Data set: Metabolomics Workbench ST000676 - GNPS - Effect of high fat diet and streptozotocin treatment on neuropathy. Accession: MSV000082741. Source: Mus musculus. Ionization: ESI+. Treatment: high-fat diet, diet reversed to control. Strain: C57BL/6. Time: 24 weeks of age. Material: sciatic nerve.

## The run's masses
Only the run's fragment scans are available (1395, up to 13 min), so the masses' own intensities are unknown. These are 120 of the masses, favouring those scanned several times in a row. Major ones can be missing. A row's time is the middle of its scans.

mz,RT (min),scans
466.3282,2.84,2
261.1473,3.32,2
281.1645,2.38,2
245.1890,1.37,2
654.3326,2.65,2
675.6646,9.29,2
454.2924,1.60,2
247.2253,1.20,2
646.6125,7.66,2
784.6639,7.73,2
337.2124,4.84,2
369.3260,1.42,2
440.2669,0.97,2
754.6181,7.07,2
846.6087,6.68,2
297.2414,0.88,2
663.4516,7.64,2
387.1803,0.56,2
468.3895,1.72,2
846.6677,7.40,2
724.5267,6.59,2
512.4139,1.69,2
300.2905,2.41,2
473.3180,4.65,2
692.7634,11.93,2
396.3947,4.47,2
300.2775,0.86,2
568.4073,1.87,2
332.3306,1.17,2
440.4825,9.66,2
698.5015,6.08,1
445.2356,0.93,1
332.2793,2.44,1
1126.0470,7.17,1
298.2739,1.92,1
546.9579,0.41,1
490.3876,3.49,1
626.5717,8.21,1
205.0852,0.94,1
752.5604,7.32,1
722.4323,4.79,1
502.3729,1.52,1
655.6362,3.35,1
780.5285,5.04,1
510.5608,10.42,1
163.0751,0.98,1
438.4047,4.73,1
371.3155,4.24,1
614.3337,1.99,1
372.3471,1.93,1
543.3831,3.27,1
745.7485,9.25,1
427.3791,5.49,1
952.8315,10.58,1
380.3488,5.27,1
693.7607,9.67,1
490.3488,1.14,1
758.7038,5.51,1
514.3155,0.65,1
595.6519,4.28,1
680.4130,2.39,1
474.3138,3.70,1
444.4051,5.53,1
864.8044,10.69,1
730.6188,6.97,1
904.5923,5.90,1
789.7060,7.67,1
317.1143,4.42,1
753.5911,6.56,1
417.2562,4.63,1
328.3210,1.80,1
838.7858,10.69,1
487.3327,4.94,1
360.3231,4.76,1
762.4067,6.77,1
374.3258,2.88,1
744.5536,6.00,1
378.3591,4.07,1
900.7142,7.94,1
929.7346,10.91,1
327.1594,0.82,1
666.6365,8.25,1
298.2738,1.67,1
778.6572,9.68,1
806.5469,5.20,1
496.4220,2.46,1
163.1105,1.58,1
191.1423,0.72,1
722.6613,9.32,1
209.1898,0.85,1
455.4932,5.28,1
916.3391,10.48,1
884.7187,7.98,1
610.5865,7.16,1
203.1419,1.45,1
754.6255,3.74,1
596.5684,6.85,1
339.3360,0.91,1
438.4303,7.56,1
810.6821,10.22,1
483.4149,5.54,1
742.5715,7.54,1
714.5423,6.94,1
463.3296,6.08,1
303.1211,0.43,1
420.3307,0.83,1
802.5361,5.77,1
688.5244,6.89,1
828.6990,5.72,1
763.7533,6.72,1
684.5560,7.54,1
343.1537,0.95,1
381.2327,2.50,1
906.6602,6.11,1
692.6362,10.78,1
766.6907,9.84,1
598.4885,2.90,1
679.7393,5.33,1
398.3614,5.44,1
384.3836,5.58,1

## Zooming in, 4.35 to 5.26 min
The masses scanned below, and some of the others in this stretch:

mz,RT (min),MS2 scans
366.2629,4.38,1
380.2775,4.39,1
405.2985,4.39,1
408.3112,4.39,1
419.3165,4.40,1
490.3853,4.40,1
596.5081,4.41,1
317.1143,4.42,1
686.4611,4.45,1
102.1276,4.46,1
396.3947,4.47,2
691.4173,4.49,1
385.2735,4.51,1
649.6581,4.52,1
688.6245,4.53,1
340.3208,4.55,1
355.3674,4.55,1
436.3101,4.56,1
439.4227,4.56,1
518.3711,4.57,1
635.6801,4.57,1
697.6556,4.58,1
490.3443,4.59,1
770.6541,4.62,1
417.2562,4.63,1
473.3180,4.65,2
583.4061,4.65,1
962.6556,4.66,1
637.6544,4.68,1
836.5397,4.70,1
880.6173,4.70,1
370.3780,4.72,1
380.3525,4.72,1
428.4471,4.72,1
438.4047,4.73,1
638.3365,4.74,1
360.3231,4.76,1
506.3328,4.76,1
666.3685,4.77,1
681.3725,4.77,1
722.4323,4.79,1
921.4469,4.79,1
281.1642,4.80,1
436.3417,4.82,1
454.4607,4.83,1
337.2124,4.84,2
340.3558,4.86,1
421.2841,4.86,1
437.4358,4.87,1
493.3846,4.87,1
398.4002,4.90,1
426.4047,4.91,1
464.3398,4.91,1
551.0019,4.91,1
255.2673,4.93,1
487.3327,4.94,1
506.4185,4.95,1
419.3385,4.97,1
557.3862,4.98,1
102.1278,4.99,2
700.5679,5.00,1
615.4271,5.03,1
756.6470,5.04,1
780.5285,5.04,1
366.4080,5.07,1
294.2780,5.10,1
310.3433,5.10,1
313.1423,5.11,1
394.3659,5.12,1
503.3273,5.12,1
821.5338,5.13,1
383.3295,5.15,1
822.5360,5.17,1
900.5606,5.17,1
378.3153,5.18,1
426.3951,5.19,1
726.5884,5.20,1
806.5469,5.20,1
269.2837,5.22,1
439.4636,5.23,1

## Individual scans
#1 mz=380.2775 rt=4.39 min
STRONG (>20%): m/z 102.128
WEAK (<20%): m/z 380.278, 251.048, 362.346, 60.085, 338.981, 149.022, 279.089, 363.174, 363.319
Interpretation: Low-mass fragments fit 102.128 C6H16N+. Candidate ion formulas, none certain: C22H38NO4+, score 0.30. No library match.

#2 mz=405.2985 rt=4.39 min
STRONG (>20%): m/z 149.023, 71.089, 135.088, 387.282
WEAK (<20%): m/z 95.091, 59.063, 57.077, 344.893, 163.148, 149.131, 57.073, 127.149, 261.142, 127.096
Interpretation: Ion formula C25H41O4+; adduct and structure open.

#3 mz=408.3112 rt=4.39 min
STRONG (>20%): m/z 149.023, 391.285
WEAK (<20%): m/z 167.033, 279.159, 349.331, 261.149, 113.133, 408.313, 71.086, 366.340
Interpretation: C24H42NO4+; most likely C24H38O4 as [M+NH4]+. No structure assigned. Class: Benzene and substituted derivatives.
Fragment ions: 113.133: C8H17+; 149.023: C8H5O3+; 167.033: C8H7O4+; 279.159: C16H23O4+ loss of C8H19N; 391.285: C24H39O4+ loss of NH3; 408.313: precursor

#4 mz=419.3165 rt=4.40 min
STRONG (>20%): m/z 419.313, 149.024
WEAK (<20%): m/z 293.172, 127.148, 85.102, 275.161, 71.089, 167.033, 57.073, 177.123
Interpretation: C26H43O4+; most likely C26H42O4 as [M+H]+. No structure assigned. Class: Benzene and substituted derivatives. This scan alone may not settle the call.
Candidates for C26H42O4 [M+H]+, with the chance of each: Diisononyl phthalate, CC(C)CCCCCCOC(=O)c1ccccc1C(=O)OCCCCCCC(C)C: 0.12; 2-(15-methylheptadecoxycarbonyl)benzoic acid, CCC(C)CCCCCCCCCCCCCCOC(=O)c1ccccc1C(=O)O: 0.11; 2-(16-methylheptadecoxycarbonyl)benzoic acid, CC(C)CCCCCCCCCCCCCCCOC(=O)c1ccccc1C(=O)O: 0.08; bis(4,5-dimethylheptyl) benzene-1,2-dicarboxylate, CCC(C)C(C)CCCOC(=O)c1ccccc1C(=O)OCCCC(C)C(C)CC: 0.06; CCCCCCCCCCCCOC(=O)c1ccccc1C(=O)OC(C)C(C)(C)C: 0.04; other: 0.59
Fragment ions: 85.102: C6H13+; 127.148: C9H19+; 149.024: C8H5O3+; 167.033: C8H7O4+; 419.313: precursor

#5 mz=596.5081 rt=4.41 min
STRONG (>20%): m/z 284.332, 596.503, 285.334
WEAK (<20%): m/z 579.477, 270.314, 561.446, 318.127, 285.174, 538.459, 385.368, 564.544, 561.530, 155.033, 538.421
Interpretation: Tentative composition C32H70NO8+. This scan alone may not settle the call.
Fragment ions: 270.314: C18H40N+; 284.332: C19H42N+; 596.503: precursor

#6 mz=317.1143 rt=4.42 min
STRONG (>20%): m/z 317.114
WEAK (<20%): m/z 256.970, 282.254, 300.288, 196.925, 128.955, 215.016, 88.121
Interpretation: Tentative composition C16H22KO4+. Another ion of the same compound would help confirm this.

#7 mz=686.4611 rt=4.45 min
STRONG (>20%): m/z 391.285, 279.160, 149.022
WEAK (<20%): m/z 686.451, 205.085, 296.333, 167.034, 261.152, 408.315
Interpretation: Tentative composition C40H64NO8+. Another ion of the same compound would help confirm this.
Fragment ions: 167.034: C8H7O4+; 205.085: C12H13O3+; 279.160: C16H23O4+; 391.285: C24H39O4+

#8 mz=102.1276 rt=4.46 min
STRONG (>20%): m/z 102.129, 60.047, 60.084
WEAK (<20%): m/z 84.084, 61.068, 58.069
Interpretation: Tentative composition C6H16N+.

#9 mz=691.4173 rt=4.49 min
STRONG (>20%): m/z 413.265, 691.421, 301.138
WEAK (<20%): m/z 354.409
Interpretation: Tentative composition C40H60NaO8+. This scan alone may not settle the call.
Fragment ions: 413.265: C24H38NaO4+; 691.421: precursor

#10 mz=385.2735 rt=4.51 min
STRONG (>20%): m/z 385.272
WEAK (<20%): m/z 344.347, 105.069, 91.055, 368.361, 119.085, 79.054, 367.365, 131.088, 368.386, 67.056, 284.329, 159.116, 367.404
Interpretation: Tentative composition C25H37O3+. This scan alone may not settle the call.

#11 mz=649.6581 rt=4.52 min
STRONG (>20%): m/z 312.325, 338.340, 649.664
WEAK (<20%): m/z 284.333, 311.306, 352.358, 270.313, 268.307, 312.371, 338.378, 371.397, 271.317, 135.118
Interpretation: Tentative composition C42H85N2O2+.
Fragment ions: 311.306: C19H39N2O+; 312.325: C20H42NO+; 338.340: C22H44NO+; 352.358: C23H46NO+; 649.664: precursor

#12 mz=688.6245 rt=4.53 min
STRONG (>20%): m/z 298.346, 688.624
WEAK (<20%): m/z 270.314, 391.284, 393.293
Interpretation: Candidate ion formulas, none certain: C44H82NO4+, score 0.71. Under C44H82NO4+: assigned product ions: 391.284 C24H39O4+, 298.346 C20H44N+, 270.314 C18H40N+. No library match.

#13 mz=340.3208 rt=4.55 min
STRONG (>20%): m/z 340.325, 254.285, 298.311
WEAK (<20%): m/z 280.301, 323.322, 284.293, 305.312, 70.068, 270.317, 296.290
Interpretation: Precursor loses C2H2O to 298.311, C2H4O2 to 280.301. Candidate ion formulas, none certain: C21H42NO2+, score 0.86. The first would be C21H41NO2 as [M+H]+. Under C21H42NO2+: fragment formulas: 298.311 C19H40NO+, 284.293 C18H38NO+, 280.301 C19H38N+, 254.285 C17H36N+. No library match.

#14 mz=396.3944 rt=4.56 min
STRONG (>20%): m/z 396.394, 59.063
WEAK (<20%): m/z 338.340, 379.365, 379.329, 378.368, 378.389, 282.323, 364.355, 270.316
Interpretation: Ion formula C24H50N3O+; adduct and structure open. Another ion of the same compound would help confirm this.

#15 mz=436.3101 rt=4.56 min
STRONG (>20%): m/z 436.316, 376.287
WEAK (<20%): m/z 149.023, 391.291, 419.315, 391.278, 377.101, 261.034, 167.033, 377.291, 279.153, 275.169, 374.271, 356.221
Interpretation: Precursor loses C2H4O2 to 376.287. Candidate ion formulas, none certain: C22H46NO5S+, score 0.08. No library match.

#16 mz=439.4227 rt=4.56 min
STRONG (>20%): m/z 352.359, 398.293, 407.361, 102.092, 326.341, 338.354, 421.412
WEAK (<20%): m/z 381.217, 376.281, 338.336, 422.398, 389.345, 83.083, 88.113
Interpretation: Precursor loses H2O to 421.412. Low-mass fragments fit 102.092 C5H12NO+. Formula: undetermined. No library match.

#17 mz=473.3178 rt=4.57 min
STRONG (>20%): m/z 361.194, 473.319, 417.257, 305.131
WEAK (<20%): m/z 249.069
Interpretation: Tentative composition C29H46O3P+. Class: Benzene and substituted derivatives.
Fragment ions: 305.131: C17H22O3P+ loss of C12H24; 361.194: C21H30O3P+ loss of C8H16; 417.257: C25H38O3P+ loss of C4H8; 473.319: precursor

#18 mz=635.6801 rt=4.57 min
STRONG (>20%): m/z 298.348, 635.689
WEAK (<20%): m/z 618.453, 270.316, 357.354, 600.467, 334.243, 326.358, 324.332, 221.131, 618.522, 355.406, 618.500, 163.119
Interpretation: Candidate ion formulas, none certain: C42H87N2O+, score 0.26. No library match.

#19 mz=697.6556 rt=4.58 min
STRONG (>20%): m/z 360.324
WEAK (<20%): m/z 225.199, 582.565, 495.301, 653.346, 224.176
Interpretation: Tentative composition C44H86N2NaO2+. Another ion of the same compound would help confirm this.

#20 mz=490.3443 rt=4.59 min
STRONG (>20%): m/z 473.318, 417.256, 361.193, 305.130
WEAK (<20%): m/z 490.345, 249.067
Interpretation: Tentative composition C29H49NO3P+. Class: Benzene and substituted derivatives.
Fragment ions: 249.067: C13H14O3P+; 305.130: C17H22O3P+ loss of C12H27N; 361.193: C21H30O3P+ loss of C8H19N; 417.256: C25H38O3P+ loss of C4H11N; 473.318: C29H46O3P+ loss of NH3; 490.345: precursor

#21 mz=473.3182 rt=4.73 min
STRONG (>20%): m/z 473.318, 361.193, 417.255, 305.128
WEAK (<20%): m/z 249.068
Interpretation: Tentative composition C29H46O3P+. Class: Benzene and substituted derivatives.
Fragment ions: 305.128: C17H22O3P+ loss of C12H24; 361.193: C21H30O3P+ loss of C8H16; 417.255: C25H38O3P+ loss of C4H8; 473.318: precursor

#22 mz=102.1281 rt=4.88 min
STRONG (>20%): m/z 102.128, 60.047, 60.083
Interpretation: Tentative composition C6H16N+.

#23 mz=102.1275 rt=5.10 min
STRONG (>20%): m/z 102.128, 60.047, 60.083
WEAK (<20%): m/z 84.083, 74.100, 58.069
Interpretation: Tentative composition C6H16N+. Much of the strong signal is not assigned to this ion.

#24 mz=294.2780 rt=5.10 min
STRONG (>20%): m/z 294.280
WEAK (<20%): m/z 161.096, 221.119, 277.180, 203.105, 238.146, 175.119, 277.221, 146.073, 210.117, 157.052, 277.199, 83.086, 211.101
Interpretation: Low-mass fragments fit 83.086 C6H11+. Formula: undetermined. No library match.

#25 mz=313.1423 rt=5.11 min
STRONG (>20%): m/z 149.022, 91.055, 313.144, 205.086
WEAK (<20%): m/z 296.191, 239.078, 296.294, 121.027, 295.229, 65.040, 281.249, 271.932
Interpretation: Likely Benzyl butyl phthalate, CCCCOC(=O)c1ccccc1C(=O)OCc1ccccc1 or a close isomer (C19H20O4, [M+H]+). Class: Benzene and substituted derivatives. This scan alone may not settle the call.
Fragment ions: 149.022: C8H5O3+ loss of C11H16O; 205.086: C12H13O3+ loss of C7H8O; 313.144: precursor

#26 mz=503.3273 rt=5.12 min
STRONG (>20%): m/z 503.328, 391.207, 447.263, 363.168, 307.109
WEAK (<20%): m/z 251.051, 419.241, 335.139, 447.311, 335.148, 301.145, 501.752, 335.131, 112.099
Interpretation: Tentative composition C30H48O4P+. Another ion of the same compound would help confirm this.

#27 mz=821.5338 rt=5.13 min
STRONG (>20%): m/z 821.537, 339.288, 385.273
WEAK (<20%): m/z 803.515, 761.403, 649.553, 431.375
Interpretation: Tentative composition C46H78O10P+.
Fragment ions: 339.288: C21H39O3+; 431.375: C25H51O5+; 649.553: C44H73O3+ loss of C2H5O7P; 821.537: precursor

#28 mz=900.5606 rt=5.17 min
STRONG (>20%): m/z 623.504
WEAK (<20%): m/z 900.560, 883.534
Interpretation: C47H83NO13P+; most likely C47H79O13P as [M+NH4]+. No structure assigned. Class: Glycerophospholipids.
Fragment ions: 883.534: C47H80O13P+ loss of NH3; 900.560: precursor

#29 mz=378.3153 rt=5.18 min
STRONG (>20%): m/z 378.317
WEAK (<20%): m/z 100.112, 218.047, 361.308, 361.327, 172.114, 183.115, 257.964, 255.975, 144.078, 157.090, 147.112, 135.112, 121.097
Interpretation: Low-mass fragments fit 147.112 C6H15N2O2+, 135.112 C5H15N2O2+, 121.097 C4H13N2O2+, 100.112 C6H14N+. Formula: undetermined. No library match.

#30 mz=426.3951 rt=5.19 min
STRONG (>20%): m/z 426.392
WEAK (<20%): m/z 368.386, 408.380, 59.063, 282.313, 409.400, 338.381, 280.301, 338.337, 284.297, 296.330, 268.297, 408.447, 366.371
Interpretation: Ion formula C26H52NO3+; adduct and structure open. This scan alone may not settle the call.

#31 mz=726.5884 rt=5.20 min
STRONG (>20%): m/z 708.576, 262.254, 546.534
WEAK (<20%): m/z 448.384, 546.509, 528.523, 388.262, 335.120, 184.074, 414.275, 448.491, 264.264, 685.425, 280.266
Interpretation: Tentatively the lipid HexCer 36:2;O2 (C42H79NO8, [M+H]+).
Fragment ions: 262.254: C18H32N+; 388.262: C27H34NO+; 546.509: C32H68NO5+ loss of C10H12O3; 708.576: C42H78NO7+ loss of H2O

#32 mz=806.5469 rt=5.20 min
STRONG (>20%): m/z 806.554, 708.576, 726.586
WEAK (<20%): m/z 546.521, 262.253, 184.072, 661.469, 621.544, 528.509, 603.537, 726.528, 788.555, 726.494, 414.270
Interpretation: Formula: undetermined. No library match. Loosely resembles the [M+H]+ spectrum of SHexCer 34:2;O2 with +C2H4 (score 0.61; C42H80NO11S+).

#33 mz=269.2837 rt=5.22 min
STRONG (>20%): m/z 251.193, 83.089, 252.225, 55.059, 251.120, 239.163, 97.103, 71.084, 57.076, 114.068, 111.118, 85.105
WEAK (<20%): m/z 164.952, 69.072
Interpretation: Tentative composition C18H37O+. This scan alone may not settle the call.

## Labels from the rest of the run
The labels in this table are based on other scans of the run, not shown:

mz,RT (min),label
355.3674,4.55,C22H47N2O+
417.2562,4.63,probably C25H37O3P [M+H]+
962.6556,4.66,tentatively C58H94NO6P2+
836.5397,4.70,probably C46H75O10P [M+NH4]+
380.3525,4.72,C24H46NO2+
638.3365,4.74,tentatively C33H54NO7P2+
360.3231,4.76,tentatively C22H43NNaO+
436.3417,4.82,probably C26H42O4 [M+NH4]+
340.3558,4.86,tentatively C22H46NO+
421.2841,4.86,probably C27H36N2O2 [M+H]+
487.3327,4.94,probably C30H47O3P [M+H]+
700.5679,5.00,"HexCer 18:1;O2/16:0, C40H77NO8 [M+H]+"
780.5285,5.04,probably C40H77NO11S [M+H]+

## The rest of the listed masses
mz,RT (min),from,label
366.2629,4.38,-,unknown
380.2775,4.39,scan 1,unknown
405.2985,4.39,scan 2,probably C25H41O4+
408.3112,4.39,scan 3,probably C24H38O4 [M+NH4]+
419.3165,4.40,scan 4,probably C26H42O4 [M+H]+
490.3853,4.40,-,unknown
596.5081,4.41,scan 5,tentatively C32H70NO8+
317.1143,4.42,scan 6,tentatively C16H22KO4+
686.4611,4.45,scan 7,tentatively C40H64NO8+
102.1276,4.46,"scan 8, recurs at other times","tentatively C6H16N+ (perhaps background, or a peak's tail)"
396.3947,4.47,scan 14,probably C24H50N3O+
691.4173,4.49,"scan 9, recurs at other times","tentatively C40H60NaO8+ (perhaps background, or a peak's tail)"
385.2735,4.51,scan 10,tentatively C25H37O3+
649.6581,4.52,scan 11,tentatively C42H85N2O2+
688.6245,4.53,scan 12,unknown
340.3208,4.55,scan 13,unknown
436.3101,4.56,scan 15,unknown
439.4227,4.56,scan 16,unknown
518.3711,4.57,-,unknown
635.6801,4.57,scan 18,unknown
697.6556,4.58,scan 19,tentatively C44H86N2NaO2+
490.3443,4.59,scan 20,tentatively C29H49NO3P+
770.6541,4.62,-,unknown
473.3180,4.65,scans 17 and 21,tentatively C29H46O3P+
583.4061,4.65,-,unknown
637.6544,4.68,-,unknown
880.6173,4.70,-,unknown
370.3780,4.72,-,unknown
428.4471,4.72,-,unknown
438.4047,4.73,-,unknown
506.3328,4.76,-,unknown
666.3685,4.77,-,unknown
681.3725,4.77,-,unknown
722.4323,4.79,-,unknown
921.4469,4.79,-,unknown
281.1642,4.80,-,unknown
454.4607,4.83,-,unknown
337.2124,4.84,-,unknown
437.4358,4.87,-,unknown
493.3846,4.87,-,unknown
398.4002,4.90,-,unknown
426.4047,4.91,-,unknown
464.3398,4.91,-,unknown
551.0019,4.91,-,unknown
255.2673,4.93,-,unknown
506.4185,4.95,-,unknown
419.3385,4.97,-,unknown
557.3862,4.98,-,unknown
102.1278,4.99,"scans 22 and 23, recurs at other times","tentatively C6H16N+ (perhaps background, or a peak's tail)"
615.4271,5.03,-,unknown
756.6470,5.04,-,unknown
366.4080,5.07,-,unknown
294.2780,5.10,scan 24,unknown
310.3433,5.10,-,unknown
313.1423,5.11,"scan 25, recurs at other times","likely Benzyl butyl phthalate or an isomer, C19H20O4 [M+H]+, usually a lab contaminant (perhaps background, or a peak's tail)"
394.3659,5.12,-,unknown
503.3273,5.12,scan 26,tentatively C30H48O4P+
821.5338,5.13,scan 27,tentatively C46H78O10P+
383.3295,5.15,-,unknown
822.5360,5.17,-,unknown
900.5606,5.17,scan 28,probably C47H79O13P [M+NH4]+
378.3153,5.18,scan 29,unknown
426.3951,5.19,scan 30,probably C26H52NO3+
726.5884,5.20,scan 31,"tentatively HexCer 36:2;O2, C42H79NO8 [M+H]+"
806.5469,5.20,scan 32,unknown
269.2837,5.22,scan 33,tentatively C18H37O+
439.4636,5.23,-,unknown